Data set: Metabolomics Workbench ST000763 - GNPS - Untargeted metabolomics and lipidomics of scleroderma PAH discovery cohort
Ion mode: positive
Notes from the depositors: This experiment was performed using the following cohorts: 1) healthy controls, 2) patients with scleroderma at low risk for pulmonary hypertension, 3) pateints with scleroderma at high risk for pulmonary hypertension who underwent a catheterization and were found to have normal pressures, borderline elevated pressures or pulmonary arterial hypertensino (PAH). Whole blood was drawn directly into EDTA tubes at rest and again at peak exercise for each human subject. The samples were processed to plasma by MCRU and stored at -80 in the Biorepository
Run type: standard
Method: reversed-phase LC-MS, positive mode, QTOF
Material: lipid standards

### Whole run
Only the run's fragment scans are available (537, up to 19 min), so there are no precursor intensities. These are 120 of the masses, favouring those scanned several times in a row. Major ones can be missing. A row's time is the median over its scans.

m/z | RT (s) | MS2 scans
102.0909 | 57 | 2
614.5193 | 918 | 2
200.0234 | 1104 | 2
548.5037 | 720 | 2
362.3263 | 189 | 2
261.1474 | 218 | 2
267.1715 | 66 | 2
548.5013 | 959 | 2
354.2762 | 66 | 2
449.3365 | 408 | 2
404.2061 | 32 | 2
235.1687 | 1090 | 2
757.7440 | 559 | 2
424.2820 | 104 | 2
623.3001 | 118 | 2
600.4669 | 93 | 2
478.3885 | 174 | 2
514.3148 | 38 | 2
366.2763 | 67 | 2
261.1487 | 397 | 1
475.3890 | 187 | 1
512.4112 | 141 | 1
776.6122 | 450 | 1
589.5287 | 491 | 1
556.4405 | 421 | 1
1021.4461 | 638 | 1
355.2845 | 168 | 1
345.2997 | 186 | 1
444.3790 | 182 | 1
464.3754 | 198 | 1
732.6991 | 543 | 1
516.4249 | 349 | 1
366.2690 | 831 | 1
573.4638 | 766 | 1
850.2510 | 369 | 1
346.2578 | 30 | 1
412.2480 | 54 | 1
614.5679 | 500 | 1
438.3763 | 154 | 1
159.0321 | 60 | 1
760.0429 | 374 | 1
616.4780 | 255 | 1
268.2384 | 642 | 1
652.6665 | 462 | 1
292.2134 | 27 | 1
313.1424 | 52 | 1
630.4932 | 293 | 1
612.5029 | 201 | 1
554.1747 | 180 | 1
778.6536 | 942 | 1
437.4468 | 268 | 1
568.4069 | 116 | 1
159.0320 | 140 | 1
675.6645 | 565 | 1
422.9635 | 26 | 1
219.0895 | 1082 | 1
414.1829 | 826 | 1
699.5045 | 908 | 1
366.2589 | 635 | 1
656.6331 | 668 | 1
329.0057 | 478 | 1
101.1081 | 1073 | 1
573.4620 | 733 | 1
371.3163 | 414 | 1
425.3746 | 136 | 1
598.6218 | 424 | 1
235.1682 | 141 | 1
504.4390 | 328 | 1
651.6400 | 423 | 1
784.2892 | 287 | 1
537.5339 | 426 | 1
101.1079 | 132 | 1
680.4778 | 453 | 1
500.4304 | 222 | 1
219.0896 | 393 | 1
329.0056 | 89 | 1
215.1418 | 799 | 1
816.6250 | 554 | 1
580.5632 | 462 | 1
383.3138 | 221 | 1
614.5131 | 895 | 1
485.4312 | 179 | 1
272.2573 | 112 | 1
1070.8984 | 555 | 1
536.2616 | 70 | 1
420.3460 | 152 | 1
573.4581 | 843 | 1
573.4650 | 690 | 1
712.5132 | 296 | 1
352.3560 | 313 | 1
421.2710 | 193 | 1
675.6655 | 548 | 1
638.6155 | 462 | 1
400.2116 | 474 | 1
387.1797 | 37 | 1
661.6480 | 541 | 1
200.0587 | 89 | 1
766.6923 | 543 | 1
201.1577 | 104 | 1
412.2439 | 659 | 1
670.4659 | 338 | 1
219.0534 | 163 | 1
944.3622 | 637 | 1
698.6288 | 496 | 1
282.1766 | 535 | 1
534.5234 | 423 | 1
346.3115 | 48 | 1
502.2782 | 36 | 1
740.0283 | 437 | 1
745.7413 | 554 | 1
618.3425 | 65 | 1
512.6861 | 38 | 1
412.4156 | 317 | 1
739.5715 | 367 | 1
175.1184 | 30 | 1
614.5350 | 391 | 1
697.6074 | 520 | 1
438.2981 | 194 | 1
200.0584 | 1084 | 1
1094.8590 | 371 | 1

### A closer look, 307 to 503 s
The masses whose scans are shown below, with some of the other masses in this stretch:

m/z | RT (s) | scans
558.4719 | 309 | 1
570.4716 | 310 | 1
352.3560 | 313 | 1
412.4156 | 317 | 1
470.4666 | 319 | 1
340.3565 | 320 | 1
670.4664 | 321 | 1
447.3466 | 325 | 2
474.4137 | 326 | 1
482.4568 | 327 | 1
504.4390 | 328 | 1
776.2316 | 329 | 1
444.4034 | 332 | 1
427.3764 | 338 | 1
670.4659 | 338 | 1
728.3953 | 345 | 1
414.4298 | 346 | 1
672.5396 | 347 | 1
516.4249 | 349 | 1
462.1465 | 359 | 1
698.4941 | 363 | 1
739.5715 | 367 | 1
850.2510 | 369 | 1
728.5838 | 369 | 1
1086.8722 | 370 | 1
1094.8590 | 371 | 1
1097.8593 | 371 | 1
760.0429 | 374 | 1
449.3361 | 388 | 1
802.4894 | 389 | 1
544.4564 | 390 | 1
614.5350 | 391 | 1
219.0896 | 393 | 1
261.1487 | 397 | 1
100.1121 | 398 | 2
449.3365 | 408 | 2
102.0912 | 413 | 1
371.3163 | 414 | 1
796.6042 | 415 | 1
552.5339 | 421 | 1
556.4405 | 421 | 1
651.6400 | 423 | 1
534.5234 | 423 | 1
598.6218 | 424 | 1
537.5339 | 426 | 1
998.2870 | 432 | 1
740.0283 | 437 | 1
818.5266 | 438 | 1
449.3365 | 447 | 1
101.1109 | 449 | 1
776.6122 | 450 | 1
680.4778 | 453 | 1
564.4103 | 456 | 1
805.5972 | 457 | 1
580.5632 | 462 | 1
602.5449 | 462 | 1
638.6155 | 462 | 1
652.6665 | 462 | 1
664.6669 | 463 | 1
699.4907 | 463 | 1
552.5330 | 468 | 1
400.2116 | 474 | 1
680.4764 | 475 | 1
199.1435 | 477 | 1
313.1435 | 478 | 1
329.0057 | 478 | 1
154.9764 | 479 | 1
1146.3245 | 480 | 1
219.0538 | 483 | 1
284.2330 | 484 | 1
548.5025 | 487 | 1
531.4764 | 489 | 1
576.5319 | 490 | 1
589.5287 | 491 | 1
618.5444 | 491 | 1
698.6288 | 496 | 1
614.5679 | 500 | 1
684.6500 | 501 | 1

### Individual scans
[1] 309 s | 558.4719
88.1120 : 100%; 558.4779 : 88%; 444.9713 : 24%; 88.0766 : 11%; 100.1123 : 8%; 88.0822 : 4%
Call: Tentative composition C32H64NO6+.

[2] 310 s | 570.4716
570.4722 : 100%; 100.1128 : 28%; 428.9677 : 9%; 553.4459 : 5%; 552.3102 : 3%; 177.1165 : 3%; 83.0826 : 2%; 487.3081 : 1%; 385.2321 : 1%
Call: Precursor loses NH3 to 553.4459. Low-mass fragments fit 100.1128 C6H14N+.

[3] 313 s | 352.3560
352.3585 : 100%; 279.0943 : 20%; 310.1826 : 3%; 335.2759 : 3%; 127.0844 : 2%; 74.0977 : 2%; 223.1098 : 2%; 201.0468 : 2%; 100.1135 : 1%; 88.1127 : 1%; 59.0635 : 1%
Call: Low-mass fragments fit 88.1127 C5H14N+, 74.0977 C4H12N+.

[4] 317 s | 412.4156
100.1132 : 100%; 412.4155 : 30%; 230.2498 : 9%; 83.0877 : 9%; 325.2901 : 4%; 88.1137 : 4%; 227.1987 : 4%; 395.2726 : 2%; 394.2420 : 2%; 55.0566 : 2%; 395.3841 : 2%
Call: C26H54NO2+; most likely C26H53NO2 as [M+H]+. No structure assigned. This scan alone may not settle the call.
Possible structures for C26H53NO2 [M+H]+ (probability):
N-dodecyl-N-(2-hydroxyethyl)dodecanamide, CCCCCCCCCCCCN(CCO)C(=O)CCCCCCCCCCC (0.41)
CCCCCCCCCCCC(=O)NCCCCCCCCCCCCCCO (in silico) (0.03)
not listed (0.56)

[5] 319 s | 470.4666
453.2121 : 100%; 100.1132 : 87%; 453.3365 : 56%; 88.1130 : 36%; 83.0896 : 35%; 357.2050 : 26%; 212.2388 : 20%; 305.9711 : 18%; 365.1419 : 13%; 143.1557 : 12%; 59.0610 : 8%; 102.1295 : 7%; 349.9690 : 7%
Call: Low-mass fragments fit 143.1557 C8H19N2+, 100.1132 C6H14N+, 88.1130 C5H14N+, 59.0610 C2H7N2+.

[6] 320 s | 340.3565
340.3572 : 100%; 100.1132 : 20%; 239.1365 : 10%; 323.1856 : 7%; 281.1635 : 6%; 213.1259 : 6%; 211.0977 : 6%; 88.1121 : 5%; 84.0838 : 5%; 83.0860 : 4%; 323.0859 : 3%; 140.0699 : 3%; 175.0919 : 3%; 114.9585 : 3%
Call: Tentative composition C22H46NO+.

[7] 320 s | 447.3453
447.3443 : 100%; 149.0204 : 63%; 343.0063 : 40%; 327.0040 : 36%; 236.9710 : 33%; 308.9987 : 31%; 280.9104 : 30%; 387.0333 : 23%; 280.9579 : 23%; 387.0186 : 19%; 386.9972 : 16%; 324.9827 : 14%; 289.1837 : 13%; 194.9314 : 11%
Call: Tentative composition C28H47O4+. Much of the strong signal is not assigned to this ion.

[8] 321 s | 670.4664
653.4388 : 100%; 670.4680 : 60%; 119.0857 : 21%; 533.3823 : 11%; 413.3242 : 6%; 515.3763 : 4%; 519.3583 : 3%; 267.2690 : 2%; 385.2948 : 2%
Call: Precursor loses NH3 to 653.4388. C40H64NO7+; most likely C40H60O7 as [M+NH4]+. No structure assigned.

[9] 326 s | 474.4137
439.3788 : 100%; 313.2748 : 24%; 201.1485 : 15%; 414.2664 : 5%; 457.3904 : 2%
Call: Fragments are those of a diacylglycerol. Mass fits DG 8:0_16:0, C27H52O5, as [M+NH4]+.

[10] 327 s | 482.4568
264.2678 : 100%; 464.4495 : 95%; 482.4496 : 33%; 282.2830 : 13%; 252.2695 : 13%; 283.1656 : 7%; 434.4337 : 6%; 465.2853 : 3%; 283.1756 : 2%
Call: Precursor loses H2O to 464.4495. Tentatively the lipid Cer 30:1;O2 (C30H59NO3, [M+H]+).

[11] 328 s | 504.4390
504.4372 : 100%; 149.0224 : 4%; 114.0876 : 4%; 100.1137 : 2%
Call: Appears at about the same time as scan 10, and together they fit one molecule, C30H59NO3, as [M+H]+ there and [M+Na]+ here. That would make the ion C30H59NNaO3+.

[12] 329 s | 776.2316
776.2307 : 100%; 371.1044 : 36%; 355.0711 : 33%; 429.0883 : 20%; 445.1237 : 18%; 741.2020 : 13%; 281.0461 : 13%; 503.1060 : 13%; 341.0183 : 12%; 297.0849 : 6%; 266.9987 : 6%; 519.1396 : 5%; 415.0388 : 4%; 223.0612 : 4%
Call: Reads as siloxane background ion.

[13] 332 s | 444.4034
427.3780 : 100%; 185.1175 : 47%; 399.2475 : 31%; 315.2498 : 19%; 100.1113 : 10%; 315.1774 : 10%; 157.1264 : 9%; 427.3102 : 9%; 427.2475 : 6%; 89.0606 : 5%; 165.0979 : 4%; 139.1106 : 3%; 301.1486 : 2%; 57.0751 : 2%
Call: Precursor loses NH3 to 427.3780. C26H54NO4+; most likely C26H50O4 as [M+NH4]+. No structure assigned. This scan alone may not settle the call.
Possible structures for C26H50O4 [M+NH4]+ (probability):
Dioctyl sebacate, CCCCCCCCOC(=O)CCCCCCCCC(=O)OCCCCCCCC (0.29)
bis(6-methylheptyl) decanedioate, CC(C)CCCCCOC(=O)CCCCCCCCC(=O)OCCCCCC(C)C (0.06)
not listed (0.65)

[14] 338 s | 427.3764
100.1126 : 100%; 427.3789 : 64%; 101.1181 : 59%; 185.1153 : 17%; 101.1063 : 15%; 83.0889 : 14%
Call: Tentative composition C26H51O4+. This scan alone may not settle the call.

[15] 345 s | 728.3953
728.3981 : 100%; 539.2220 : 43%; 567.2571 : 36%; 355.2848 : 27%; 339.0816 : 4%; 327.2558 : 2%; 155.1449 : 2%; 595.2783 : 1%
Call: Formula candidates: C47H54NO6+, score 0.13.

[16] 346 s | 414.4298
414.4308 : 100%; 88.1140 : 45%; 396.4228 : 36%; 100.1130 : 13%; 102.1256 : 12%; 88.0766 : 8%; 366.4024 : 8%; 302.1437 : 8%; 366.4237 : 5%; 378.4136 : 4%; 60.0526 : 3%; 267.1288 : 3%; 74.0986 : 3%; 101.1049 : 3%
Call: Tentative composition C26H56NO2+.

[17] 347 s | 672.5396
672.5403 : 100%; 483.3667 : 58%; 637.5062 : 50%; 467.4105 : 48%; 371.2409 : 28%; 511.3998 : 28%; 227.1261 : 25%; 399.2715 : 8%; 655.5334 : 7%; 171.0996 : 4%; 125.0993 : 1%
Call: Precursor loses H2O + NH3 to 637.5062. Tentative composition C38H74NO8+.

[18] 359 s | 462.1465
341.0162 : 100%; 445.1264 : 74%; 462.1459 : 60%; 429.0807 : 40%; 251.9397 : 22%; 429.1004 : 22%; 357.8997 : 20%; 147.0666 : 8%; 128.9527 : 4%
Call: Reads as siloxane background ion.

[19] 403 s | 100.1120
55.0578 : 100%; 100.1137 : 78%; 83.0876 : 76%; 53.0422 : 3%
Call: Composition C6H14N+; not identified further.

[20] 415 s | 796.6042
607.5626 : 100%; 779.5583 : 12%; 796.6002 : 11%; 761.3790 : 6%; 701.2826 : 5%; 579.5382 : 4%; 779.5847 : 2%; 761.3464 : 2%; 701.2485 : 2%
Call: phosphatidylglycerol (or its isomer BMP); PG 36:0; C42H83O10P; [M+NH4]+.

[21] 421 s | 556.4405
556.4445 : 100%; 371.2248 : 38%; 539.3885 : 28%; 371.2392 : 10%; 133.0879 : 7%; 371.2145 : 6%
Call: Composition C28H62NO9+; not identified further. This scan alone may not settle the call.

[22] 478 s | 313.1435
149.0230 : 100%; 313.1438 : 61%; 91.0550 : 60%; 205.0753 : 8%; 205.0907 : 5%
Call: [M+H]+ of C19H20O4; probably Benzyl butyl phthalate, CCCCOC(=O)c1ccccc1C(=O)OCc1ccccc1 or a near isomer. Class: Benzene and substituted derivatives.
Possible structures for C19H20O4 [M+H]+ (probability):
Benzyl butyl phthalate, CCCCOC(=O)c1ccccc1C(=O)OCc1ccccc1 (0.45)
not listed (0.55)

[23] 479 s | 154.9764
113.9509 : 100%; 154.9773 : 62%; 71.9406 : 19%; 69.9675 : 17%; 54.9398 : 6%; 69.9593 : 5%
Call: Reads as inorganic or metal-containing ion.

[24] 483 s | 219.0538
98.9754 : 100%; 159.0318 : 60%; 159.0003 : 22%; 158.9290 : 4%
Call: Reads as metal adduct ion.

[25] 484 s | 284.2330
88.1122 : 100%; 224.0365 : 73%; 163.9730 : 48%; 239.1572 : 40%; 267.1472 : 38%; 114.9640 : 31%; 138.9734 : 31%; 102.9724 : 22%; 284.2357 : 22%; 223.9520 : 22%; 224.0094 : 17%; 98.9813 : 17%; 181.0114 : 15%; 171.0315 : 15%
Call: Low-mass fragments fit 88.1122 C5H14N+.

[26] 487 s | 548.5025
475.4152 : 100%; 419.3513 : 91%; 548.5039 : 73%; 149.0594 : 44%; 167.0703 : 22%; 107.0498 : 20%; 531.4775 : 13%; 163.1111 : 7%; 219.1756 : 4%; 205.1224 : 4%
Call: Precursor loses NH3 to 531.4775. [M+NH4]+ of C35H62O3; probably Irganox 1076, CCCCCCCCCCCCCCCCCCOC(=O)CCc1cc(C(C)(C)C)c(O)c(C(C)(C)C)c1 or a near isomer.
Possible structures for C35H62O3 [M+NH4]+ (probability):
Irganox 1076, CCCCCCCCCCCCCCCCCCOC(=O)CCc1cc(C(C)(C)C)c(O)c(C(C)(C)C)c1 (0.39)
octadecyl 3-(2,3-ditert-butyl-4-hydroxyphenyl)propanoate, CCCCCCCCCCCCCCCCCCOC(=O)CCc1ccc(O)c(C(C)(C)C)c1C(C)(C)C (0.03)
not listed (0.58)

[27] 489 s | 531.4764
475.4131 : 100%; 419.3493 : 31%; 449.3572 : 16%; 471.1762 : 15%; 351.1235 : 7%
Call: Elutes with scan 26, and the two masses fit one molecule, C35H62O3, as [M+NH4]+ there and [M+H]+ here. Precursor loses C4H8 to 475.4131. [M+H]+ of C35H62O3; probably Irganox 1076, CCCCCCCCCCCCCCCCCCOC(=O)CCc1cc(C(C)(C)C)c(O)c(C(C)(C)C)c1 or a near isomer. This scan alone may not settle the call.

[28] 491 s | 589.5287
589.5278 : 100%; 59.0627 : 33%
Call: Composition C37H69N2O3+; not identified further. Another ion of the same compound would help confirm this.

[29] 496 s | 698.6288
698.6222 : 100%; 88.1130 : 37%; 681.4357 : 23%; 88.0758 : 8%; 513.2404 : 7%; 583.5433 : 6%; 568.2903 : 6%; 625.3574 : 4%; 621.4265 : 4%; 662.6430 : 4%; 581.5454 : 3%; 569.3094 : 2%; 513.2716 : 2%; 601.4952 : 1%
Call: Low-mass fragments fit 88.1130 C5H14N+, 88.0758 C4H10NO+.

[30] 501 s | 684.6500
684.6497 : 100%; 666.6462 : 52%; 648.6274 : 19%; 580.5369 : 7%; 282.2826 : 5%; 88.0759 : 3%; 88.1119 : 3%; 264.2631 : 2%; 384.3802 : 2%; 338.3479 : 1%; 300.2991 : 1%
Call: Precursor loses 2 H2O to 648.6274. Composition C42H86NO5+; not identified further. This scan alone may not settle the call.

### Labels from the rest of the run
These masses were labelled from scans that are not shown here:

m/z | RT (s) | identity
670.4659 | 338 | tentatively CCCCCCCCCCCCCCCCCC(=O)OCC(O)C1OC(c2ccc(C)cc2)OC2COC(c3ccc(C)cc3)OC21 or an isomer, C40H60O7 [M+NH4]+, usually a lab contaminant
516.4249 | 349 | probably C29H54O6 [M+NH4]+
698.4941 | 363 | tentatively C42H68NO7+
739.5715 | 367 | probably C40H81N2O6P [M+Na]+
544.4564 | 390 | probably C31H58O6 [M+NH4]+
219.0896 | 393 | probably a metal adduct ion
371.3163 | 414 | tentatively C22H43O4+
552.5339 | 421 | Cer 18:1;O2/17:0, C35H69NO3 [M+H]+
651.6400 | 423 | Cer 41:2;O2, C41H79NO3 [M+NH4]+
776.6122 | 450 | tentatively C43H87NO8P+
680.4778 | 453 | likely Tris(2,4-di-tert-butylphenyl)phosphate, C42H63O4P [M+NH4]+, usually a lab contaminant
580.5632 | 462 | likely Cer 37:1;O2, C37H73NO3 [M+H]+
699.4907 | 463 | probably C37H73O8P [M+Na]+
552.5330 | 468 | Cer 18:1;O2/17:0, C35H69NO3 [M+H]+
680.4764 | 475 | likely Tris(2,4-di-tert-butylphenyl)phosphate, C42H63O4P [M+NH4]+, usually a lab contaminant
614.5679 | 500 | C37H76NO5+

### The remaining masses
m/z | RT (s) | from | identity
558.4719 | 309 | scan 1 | tentatively C32H64NO6+
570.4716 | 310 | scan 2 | not assigned
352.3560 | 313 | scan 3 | not assigned
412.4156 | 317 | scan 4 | probably C26H53NO2 [M+H]+
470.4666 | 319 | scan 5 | not assigned
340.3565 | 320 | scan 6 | tentatively C22H46NO+
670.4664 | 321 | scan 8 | probably C40H60O7 [M+NH4]+
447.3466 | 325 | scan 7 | tentatively C28H47O4+ (the spectrum may be mixed)
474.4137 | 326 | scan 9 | DG 8:0_16:0, C27H52O5 [M+NH4]+
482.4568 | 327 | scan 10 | tentatively Cer 30:1;O2, C30H59NO3 [M+H]+
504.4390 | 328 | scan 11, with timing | probably [M+Na]+ of the molecule that gives 482.4568 (tentatively Cer 30:1;O2)
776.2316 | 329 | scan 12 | probably a siloxane background ion
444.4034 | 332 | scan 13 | probably C26H50O4 [M+NH4]+
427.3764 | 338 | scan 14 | tentatively C26H51O4+
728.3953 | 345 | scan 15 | not assigned
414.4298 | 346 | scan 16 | tentatively C26H56NO2+
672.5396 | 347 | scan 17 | tentatively C38H74NO8+
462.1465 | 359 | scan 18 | probably a siloxane background ion
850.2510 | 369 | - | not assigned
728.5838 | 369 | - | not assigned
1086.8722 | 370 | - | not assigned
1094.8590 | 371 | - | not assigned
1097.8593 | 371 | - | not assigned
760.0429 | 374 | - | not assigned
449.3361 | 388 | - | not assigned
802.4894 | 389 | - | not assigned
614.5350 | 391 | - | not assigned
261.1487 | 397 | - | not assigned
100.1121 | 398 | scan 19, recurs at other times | probably C6H14N+ (perhaps background, or a peak's tail)
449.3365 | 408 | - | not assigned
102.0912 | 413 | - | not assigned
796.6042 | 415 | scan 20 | PG 36:0 or its isomer BMP, C42H83O10P [M+NH4]+
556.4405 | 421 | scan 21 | probably C28H62NO9+
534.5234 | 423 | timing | probably [M+H-H2O]+ of the molecule that gives 552.5339 (Cer 18:1;O2/17:0)
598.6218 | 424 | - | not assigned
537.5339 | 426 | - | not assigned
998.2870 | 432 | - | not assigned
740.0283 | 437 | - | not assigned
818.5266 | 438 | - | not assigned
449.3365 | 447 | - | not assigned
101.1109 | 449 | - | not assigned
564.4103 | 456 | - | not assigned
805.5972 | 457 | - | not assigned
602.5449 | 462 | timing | probably [M+Na]+ of the molecule that gives 580.5632 (likely Cer 37:1;O2)
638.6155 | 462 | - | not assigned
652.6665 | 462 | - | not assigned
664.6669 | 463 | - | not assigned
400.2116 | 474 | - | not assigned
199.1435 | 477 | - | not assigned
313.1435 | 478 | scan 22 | likely Benzyl butyl phthalate or an isomer, C19H20O4 [M+H]+, usually a lab contaminant
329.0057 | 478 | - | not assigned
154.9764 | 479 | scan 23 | probably an inorganic or metal-containing ion
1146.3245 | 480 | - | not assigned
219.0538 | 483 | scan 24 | probably a metal adduct ion
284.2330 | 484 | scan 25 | not assigned
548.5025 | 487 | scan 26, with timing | probably [M+NH4]+ of the molecule that gives 531.4764 (likely Irganox 1076 or an isomer), usually a lab contaminant
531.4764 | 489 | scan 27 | likely Irganox 1076 or an isomer, C35H62O3 [M+H]+, usually a lab contaminant
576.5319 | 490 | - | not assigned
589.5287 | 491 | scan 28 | probably C37H69N2O3+
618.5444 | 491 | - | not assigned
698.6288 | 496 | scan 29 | not assigned
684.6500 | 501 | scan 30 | probably C42H86NO5+

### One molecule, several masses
- At 327 s, 2 masses probably come from one molecule, tentatively Cer 30:1;O2 (C30H59NO3): 482.4568 [M+H]+ and 504.4390 [M+Na]+.
- At 421 s, 2 masses probably come from one molecule, Cer 18:1;O2/17:0 (C35H69NO3): 552.5339 [M+H]+ and 534.5234 [M+H-H2O]+.
- At 462 s, 2 masses probably come from one molecule, likely Cer 37:1;O2 (C37H73NO3): 580.5632 [M+H]+ and 602.5449 [M+Na]+.
- At 489 s, 2 masses probably come from one molecule, likely Irganox 1076 or an isomer (C35H62O3), usually a lab contaminant: 531.4764 [M+H]+ and 548.5025 [M+NH4]+.